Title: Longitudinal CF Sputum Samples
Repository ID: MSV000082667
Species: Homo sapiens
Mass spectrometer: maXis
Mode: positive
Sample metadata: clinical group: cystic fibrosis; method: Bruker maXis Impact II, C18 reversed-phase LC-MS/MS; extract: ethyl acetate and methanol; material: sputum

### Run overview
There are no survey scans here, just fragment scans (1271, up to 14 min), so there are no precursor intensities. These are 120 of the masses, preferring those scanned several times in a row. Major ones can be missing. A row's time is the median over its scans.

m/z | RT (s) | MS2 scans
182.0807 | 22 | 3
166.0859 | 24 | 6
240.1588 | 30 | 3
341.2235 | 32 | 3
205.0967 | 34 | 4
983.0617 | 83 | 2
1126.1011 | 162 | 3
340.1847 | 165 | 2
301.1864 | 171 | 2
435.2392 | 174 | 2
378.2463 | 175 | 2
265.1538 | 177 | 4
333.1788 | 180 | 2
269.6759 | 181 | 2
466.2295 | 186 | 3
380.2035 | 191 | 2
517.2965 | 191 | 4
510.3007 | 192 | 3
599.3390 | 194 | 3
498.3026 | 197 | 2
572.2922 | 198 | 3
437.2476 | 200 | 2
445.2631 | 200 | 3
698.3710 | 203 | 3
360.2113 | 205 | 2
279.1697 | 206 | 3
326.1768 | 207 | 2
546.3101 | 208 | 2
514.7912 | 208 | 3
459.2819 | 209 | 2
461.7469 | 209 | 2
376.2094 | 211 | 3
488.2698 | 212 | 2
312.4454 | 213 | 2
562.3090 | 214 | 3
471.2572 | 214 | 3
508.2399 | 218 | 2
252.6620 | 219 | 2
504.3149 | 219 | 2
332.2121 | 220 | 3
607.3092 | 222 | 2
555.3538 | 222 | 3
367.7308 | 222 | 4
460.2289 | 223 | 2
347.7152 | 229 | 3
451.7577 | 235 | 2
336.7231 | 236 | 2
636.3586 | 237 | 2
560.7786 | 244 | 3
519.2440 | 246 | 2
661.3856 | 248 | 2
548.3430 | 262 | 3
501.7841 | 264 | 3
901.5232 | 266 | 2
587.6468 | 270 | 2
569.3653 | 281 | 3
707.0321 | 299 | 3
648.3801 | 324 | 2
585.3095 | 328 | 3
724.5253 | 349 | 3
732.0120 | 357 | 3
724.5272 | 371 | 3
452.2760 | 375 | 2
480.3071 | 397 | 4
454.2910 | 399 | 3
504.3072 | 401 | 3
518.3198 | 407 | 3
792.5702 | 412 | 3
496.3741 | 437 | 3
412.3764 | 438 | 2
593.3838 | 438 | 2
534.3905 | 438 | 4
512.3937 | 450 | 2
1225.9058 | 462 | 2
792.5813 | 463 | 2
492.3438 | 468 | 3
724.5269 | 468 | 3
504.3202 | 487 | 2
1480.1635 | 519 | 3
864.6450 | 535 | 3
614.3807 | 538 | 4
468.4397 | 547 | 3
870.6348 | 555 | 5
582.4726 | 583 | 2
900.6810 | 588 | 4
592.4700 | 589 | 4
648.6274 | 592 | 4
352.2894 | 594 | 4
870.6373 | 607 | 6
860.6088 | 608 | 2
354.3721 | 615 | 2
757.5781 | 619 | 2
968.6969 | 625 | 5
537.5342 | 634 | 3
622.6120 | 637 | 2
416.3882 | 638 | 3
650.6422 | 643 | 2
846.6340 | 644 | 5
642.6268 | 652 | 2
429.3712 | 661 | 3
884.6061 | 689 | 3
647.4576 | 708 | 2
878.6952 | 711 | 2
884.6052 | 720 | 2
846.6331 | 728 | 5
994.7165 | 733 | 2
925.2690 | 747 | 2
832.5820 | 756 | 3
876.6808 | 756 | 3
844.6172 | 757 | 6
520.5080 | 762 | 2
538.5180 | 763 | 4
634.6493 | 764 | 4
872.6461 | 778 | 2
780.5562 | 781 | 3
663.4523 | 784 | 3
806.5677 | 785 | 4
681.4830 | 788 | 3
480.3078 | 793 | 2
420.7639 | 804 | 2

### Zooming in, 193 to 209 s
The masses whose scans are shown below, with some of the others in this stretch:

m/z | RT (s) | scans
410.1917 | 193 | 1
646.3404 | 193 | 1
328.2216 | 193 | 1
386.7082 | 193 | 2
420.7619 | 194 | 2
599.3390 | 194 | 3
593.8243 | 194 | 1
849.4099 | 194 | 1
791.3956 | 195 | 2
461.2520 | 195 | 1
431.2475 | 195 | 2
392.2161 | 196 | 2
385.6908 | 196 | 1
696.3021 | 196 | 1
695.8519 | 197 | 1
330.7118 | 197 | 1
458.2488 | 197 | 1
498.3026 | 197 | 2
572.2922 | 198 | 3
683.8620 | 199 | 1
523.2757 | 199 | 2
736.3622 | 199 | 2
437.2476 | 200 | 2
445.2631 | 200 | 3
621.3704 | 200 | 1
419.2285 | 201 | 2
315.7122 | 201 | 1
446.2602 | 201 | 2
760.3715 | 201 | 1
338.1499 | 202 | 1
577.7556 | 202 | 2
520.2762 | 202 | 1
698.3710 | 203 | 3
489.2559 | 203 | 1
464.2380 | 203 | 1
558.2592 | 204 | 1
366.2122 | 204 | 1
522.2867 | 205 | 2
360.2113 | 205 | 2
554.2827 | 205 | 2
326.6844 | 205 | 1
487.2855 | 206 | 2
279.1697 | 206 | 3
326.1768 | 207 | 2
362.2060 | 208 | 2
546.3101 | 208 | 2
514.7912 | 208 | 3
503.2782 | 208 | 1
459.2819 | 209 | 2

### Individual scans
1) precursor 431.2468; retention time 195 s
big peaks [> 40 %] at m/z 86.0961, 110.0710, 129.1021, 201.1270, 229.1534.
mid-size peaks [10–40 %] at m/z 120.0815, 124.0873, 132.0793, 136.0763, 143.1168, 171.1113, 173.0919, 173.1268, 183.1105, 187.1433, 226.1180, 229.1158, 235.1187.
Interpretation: By mass alone: 173.0919 C7H13N2O3+, 129.1021 C6H13N2O+, 110.0710 C5H8N3+, 86.0961 C5H12N+. Commonly read as 110.0710 (histidine immonium), 86.0961 (leucine or isoleucine immonium), though other structures fit.

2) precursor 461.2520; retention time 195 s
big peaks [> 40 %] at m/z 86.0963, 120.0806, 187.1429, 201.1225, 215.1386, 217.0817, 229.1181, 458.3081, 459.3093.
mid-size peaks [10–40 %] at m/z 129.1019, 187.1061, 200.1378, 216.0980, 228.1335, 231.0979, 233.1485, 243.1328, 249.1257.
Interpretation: By mass alone: 129.1019 C6H13N2O+, 120.0806 C8H10N+, 86.0963 C5H12N+. Commonly read as 120.0806 (phenylalanine immonium), 86.0963 (leucine or isoleucine immonium), though other structures fit.

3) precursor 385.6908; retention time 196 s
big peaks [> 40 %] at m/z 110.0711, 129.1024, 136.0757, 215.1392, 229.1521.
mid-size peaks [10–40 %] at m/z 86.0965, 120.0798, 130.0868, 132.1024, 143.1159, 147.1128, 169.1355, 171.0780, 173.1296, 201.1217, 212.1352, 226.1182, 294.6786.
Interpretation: By mass alone: 147.1128 C6H15N2O2+, 136.0757 C8H10NO+, 129.1024 C6H13N2O+, 110.0711 C5H8N3+, 86.0965 C5H12N+. Commonly read as 136.0757 (tyrosine immonium), 110.0711 (histidine immonium), 86.0965 (leucine or isoleucine immonium), though other structures fit.

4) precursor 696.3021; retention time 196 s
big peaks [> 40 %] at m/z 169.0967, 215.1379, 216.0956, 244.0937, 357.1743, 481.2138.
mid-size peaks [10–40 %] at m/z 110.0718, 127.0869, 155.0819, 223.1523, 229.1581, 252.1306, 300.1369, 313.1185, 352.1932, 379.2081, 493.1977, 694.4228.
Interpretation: By mass alone: 169.0967 C8H13N2O2+, 127.0869 C6H11N2O+.

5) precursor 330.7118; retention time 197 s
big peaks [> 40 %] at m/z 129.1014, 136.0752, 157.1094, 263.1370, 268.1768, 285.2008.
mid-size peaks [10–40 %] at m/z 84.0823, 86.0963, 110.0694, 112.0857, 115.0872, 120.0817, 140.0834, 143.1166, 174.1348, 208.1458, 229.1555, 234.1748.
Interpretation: By mass alone: 86.0963 C5H12N+. Commonly read as 86.0963 (leucine or isoleucine immonium), though other structures fit.

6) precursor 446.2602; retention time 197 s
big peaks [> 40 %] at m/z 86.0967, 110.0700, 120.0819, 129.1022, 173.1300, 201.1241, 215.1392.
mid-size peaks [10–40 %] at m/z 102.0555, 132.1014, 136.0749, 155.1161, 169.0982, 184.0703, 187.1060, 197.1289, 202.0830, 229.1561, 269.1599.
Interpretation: By mass alone: 132.1014 C6H14NO2+, 129.1022 C6H13N2O+, 86.0967 C5H12N+.

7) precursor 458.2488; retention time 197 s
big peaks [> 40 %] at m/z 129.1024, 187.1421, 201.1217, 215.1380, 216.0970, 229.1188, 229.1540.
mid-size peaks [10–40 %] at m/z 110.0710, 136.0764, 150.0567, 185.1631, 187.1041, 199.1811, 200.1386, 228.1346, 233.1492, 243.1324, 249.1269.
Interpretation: By mass alone: 129.1024 C6H13N2O+, 110.0710 C5H8N3+. Commonly read as 110.0710 (histidine immonium), though other structures fit.

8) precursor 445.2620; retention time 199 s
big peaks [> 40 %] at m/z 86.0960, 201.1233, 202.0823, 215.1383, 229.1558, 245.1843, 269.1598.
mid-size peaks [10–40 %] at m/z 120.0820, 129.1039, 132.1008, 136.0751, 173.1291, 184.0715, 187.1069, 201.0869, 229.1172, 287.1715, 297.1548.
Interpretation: By mass alone: 136.0751 C8H10NO+, 86.0960 C5H12N+. Commonly read as 136.0751 (tyrosine immonium), though other structures fit.

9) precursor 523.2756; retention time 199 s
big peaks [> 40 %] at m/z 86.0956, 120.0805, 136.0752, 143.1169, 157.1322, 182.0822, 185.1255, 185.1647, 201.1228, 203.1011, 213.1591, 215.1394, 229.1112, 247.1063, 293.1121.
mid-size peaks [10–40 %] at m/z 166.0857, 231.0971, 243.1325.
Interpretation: C25H39N4O8+; most likely C25H38N4O8 as [M+H]+. No structure assigned. Class: Polypeptides.
Fragment ions:
  m/z 86.0956 C5H12N+
  m/z 120.0805 C8H10N+
  m/z 136.0752 C8H10NO+
  m/z 143.1169 C7H15N2O+
  m/z 166.0857 C9H12NO2+
  m/z 185.1647 C10H21N2O+
  m/z 201.1228 C9H17N2O3+
  m/z 213.1591 C11H21N2O2+
  m/z 215.1394 C10H19N2O3+
  m/z 231.0971 C9H15N2O5+
  m/z 293.1121 C14H17N2O5+

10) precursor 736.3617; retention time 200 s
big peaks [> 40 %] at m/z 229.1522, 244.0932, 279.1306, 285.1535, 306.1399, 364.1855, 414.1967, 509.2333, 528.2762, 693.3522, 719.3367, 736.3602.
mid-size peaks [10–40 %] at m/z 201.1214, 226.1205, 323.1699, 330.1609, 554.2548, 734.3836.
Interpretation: Mass differences fit NH3 to 719.3367.

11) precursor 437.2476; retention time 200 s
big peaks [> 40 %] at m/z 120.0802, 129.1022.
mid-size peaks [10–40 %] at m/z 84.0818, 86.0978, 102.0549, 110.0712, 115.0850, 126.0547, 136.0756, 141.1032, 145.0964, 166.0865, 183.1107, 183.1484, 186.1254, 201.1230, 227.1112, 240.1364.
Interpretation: By mass alone: 166.0865 C9H12NO2+, 145.0964 C6H13N2O2+, 136.0756 C8H10NO+, 129.1022 C6H13N2O+, 126.0547 C6H8NO2+, 120.0802 C8H10N+, 110.0712 C5H8N3+, 102.0549 C4H8NO2+. Commonly read as 136.0756 (tyrosine immonium), 120.0802 (phenylalanine immonium), 110.0712 (histidine immonium), though other structures fit.

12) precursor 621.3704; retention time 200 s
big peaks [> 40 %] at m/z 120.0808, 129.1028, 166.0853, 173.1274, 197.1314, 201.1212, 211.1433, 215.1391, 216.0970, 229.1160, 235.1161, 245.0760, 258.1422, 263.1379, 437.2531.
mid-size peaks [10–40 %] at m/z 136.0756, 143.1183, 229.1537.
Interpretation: C29H49N8O7+; most likely C29H48N8O7 as [M+H]+. No structure assigned. Class: Polypeptides. A better scan would help confirm this.
Fragment ions:
  m/z 120.0808 C8H10N+
  m/z 129.1028 C6H13N2O+
  m/z 136.0756 C8H10NO+
  m/z 143.1183 C7H15N2O+
  m/z 166.0853 C9H12NO2+
  m/z 173.1274 C8H17N2O2+
  m/z 197.1314 C15H17+
  m/z 211.1433 C11H19N2O2+
  m/z 215.1391 C10H19N2O3+
  m/z 216.0970 C8H14N3O4+
  m/z 229.1537 C11H21N2O3+
  m/z 245.0760 C9H13N2O6+
  m/z 258.1422 C9H18N6O3+•
  m/z 263.1379 C14H19N2O3+

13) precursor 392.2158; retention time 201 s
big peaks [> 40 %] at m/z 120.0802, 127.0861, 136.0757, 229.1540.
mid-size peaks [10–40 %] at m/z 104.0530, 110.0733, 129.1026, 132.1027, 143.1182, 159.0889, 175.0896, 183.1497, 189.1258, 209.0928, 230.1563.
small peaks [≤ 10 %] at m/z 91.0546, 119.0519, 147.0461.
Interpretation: Tentative composition C20H30N3O5+. A better scan would help confirm this.
Fragment ions:
  m/z 91.0546 C7H7+
  m/z 120.0802 C8H10N+
  m/z 127.0861 C6H11N2O+
  m/z 129.1026 C6H13N2O+
  m/z 132.1027 C6H14NO2+
  m/z 136.0757 C8H10NO+
  m/z 143.1182 C7H15N2O+
  m/z 183.1497 C10H19N2O+
  m/z 189.1258 C11H15N3+•
  m/z 229.1540 C11H21N2O3+

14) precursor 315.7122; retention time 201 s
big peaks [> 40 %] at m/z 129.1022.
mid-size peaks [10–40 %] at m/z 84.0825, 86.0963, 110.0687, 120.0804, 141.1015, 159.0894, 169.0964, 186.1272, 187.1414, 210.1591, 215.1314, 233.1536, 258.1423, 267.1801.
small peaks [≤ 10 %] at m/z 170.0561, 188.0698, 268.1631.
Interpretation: By mass alone: 86.0963 C5H12N+. Commonly read as 86.0963 (leucine or isoleucine immonium), though other structures fit.

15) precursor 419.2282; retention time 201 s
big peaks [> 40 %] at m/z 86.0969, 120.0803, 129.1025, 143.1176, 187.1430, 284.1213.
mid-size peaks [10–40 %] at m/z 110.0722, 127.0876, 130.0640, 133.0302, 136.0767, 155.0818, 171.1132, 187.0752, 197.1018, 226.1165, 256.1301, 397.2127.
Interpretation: Tentative composition C21H31N4O5+. The call may need more than this one scan.
Fragment ions:
  m/z 86.0969 C5H12N+
  m/z 120.0803 C8H10N+
  m/z 129.1025 C6H13N2O+
  m/z 130.0640 C9H8N+
  m/z 143.1176 C7H15N2O+
  m/z 155.0818 C7H11N2O2+
  m/z 171.1132 C8H15N2O2+
  m/z 187.0752 C12H11O2+
  m/z 187.1430 C9H19N2O2+
  m/z 256.1301 C13H20O5+•

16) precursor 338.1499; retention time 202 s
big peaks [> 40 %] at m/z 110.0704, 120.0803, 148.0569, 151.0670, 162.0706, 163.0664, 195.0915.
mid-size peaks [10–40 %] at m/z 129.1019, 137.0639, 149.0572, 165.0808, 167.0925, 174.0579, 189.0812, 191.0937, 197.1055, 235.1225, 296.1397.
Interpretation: C16H21FN3O4+; most likely C16H20FN3O4 as [M+H]+. No structure assigned.
Fragment ions:
  m/z 110.0704 C5H8N3+
  m/z 120.0803 C8H10N+
  m/z 129.1019 C6H13N2O+
  m/z 137.0639 C8H8FN+•
  m/z 151.0670 C8H8FN2+
  m/z 162.0706 C10H9FN+
  m/z 163.0664 C9H8FN2+
  m/z 174.0579 C10H7FN2+•
  m/z 189.0812 C11H10FN2+
  m/z 191.0937 C11H13NO2+•
  m/z 195.0915 C13H11N2+
  m/z 296.1397 C14H19FN3O3+ (C2H2O lost)

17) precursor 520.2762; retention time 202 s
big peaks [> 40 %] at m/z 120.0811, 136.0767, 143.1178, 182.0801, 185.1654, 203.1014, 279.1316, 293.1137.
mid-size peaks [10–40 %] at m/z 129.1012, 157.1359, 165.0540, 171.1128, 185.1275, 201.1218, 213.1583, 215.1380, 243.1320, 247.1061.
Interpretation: By mass alone: 171.1128 C8H15N2O2+, 143.1178 C7H15N2O+, 120.0811 C8H10N+. Commonly read as 120.0811 (phenylalanine immonium), though other structures fit.

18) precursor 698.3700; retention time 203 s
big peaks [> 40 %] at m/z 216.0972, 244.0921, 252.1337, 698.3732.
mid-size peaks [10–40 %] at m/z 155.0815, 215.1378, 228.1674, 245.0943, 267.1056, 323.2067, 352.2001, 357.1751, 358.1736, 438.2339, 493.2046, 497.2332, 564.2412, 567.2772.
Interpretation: Tentative composition C31H52N7O11+. A better scan would help confirm this.
Fragment ions:
  m/z 155.0815 C7H11N2O2+
  m/z 215.1378 C10H19N2O3+
  m/z 216.0972 C8H14N3O4+
  m/z 244.0921 C9H14N3O5+
  m/z 252.1337 C12H18N3O3+
  m/z 352.2001 C19H24N6O+•
  m/z 497.2332 C21H33N6O8+
  m/z 698.3732 C31H52N7O11+ (precursor)

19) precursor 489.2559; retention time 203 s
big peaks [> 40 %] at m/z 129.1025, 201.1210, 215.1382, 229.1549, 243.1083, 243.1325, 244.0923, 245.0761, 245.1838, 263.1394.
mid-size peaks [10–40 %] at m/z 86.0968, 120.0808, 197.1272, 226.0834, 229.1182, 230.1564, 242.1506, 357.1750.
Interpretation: By mass alone: 129.1025 C6H13N2O+, 120.0808 C8H10N+, 86.0968 C5H12N+. Commonly read as 120.0808 (phenylalanine immonium), 86.0968 (leucine or isoleucine immonium), though other structures fit.

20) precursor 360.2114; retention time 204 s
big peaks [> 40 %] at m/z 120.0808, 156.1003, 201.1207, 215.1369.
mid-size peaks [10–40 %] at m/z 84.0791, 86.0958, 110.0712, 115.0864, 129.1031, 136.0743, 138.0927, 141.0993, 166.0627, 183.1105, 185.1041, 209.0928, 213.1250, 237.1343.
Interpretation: Tentative composition C16H30N3O6+. A better scan would help confirm this.

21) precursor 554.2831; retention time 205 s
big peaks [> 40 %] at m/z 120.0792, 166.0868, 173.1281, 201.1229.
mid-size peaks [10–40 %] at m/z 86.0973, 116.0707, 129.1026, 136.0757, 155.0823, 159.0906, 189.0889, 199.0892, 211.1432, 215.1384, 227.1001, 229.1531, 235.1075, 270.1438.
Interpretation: C25H40N5O9+; most likely C25H39N5O9 as [M+H]+. No structure assigned.
Fragment ions:
  m/z 86.0973 C5H12N+
  m/z 116.0707 C5H10NO2+
  m/z 129.1026 C6H13N2O+
  m/z 136.0757 C8H10NO+
  m/z 159.0906 C10H11N2+
  m/z 166.0868 C9H12NO2+
  m/z 173.1281 C8H17N2O2+
  m/z 189.0889 C10H11N3O+•
  m/z 201.1229 C9H17N2O3+
  m/z 211.1432 C11H19N2O2+
  m/z 215.1384 C10H19N2O3+
  m/z 235.1075 C12H15N2O3+
  m/z 270.1438 C12H20N3O4+

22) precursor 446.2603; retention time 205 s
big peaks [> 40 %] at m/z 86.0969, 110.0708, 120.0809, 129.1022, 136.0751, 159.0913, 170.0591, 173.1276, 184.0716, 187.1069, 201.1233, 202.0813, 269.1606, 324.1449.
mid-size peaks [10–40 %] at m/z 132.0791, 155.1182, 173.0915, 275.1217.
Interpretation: By mass alone: 173.0915 C7H13N2O3+, 159.0913 C10H11N2+, 136.0751 C8H10NO+, 129.1022 C6H13N2O+, 120.0809 C8H10N+, 110.0708 C5H8N3+. Commonly read as 159.0913 (tryptophan immonium), 136.0751 (tyrosine immonium), 120.0809 (phenylalanine immonium), though other structures fit.

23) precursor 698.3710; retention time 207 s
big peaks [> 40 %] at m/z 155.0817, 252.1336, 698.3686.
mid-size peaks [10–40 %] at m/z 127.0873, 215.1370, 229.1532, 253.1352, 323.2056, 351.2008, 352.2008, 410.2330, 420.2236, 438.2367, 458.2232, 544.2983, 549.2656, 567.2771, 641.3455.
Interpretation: C31H52N7O11+; most likely C31H51N7O11 as [M+H]+. No structure assigned.
Fragment ions:
  m/z 127.0873 C6H11N2O+
  m/z 155.0817 C7H11N2O2+
  m/z 252.1336 C12H18N3O3+
  m/z 323.2056 C15H31O7+
  m/z 351.2008 C16H31O8+
  m/z 352.2008 C21H26N3O2+
  m/z 410.2330 C25H32NO4+
  m/z 438.2367 C22H34N2O7+•
  m/z 458.2232 C19H32N5O8+
  m/z 549.2656 C25H37N6O8+
  m/z 698.3686 C31H52N7O11+ (precursor)

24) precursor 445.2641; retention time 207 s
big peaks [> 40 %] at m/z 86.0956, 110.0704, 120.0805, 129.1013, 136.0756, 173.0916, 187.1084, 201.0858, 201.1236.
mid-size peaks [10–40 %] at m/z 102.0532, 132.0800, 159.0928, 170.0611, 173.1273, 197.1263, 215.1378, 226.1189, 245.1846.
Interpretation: C20H37N4O7+; most likely C20H36N4O7 as [M+H]+. No structure assigned. A better scan would help confirm this.
Fragment ions:
  m/z 86.0956 C5H12N+
  m/z 110.0704 C5H8N3+
  m/z 120.0805 C8H10N+
  m/z 129.1013 C6H13N2O+
  m/z 132.0800 C9H10N+
  m/z 136.0756 C8H10NO+
  m/z 173.0916 C7H13N2O3+
  m/z 173.1273 C8H17N2O2+
  m/z 201.0858 C8H13N2O4+
  m/z 201.1236 C9H17N2O3+
  m/z 215.1378 C10H19N2O3+
  m/z 226.1189 C10H16N3O3+
  m/z 245.1846 C12H25N2O3+

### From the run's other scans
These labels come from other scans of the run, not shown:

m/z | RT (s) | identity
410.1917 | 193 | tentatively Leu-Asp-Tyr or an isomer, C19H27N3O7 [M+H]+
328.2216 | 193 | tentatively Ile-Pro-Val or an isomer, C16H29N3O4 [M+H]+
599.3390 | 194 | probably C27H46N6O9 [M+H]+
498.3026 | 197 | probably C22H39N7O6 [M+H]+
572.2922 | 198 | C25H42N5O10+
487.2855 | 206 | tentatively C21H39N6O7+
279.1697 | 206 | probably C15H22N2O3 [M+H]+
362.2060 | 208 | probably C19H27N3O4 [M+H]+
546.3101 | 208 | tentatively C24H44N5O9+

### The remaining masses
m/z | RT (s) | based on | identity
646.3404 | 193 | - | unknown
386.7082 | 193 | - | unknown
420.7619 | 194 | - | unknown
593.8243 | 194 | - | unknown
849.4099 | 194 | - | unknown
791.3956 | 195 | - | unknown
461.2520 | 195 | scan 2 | unknown
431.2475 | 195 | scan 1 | unknown
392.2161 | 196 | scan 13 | tentatively C20H30N3O5+
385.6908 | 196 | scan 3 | unknown
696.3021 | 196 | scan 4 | unknown
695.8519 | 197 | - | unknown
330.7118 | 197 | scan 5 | unknown
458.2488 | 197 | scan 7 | unknown
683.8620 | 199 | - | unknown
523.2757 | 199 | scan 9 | probably C25H38N4O8 [M+H]+
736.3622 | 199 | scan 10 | unknown
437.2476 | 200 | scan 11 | unknown
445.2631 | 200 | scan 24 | probably C20H36N4O7 [M+H]+
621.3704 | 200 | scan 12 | probably C29H48N8O7 [M+H]+
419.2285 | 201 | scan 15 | tentatively C21H31N4O5+
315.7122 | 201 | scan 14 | unknown
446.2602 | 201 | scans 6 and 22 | unknown
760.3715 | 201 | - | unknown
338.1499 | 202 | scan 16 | probably C16H20FN3O4 [M+H]+
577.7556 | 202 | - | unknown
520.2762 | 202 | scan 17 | unknown
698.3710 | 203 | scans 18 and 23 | probably C31H51N7O11 [M+H]+
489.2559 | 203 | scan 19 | unknown
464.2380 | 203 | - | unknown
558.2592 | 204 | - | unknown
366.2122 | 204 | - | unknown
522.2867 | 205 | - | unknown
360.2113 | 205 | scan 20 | tentatively C16H30N3O6+
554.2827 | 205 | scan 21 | probably C25H39N5O9 [M+H]+
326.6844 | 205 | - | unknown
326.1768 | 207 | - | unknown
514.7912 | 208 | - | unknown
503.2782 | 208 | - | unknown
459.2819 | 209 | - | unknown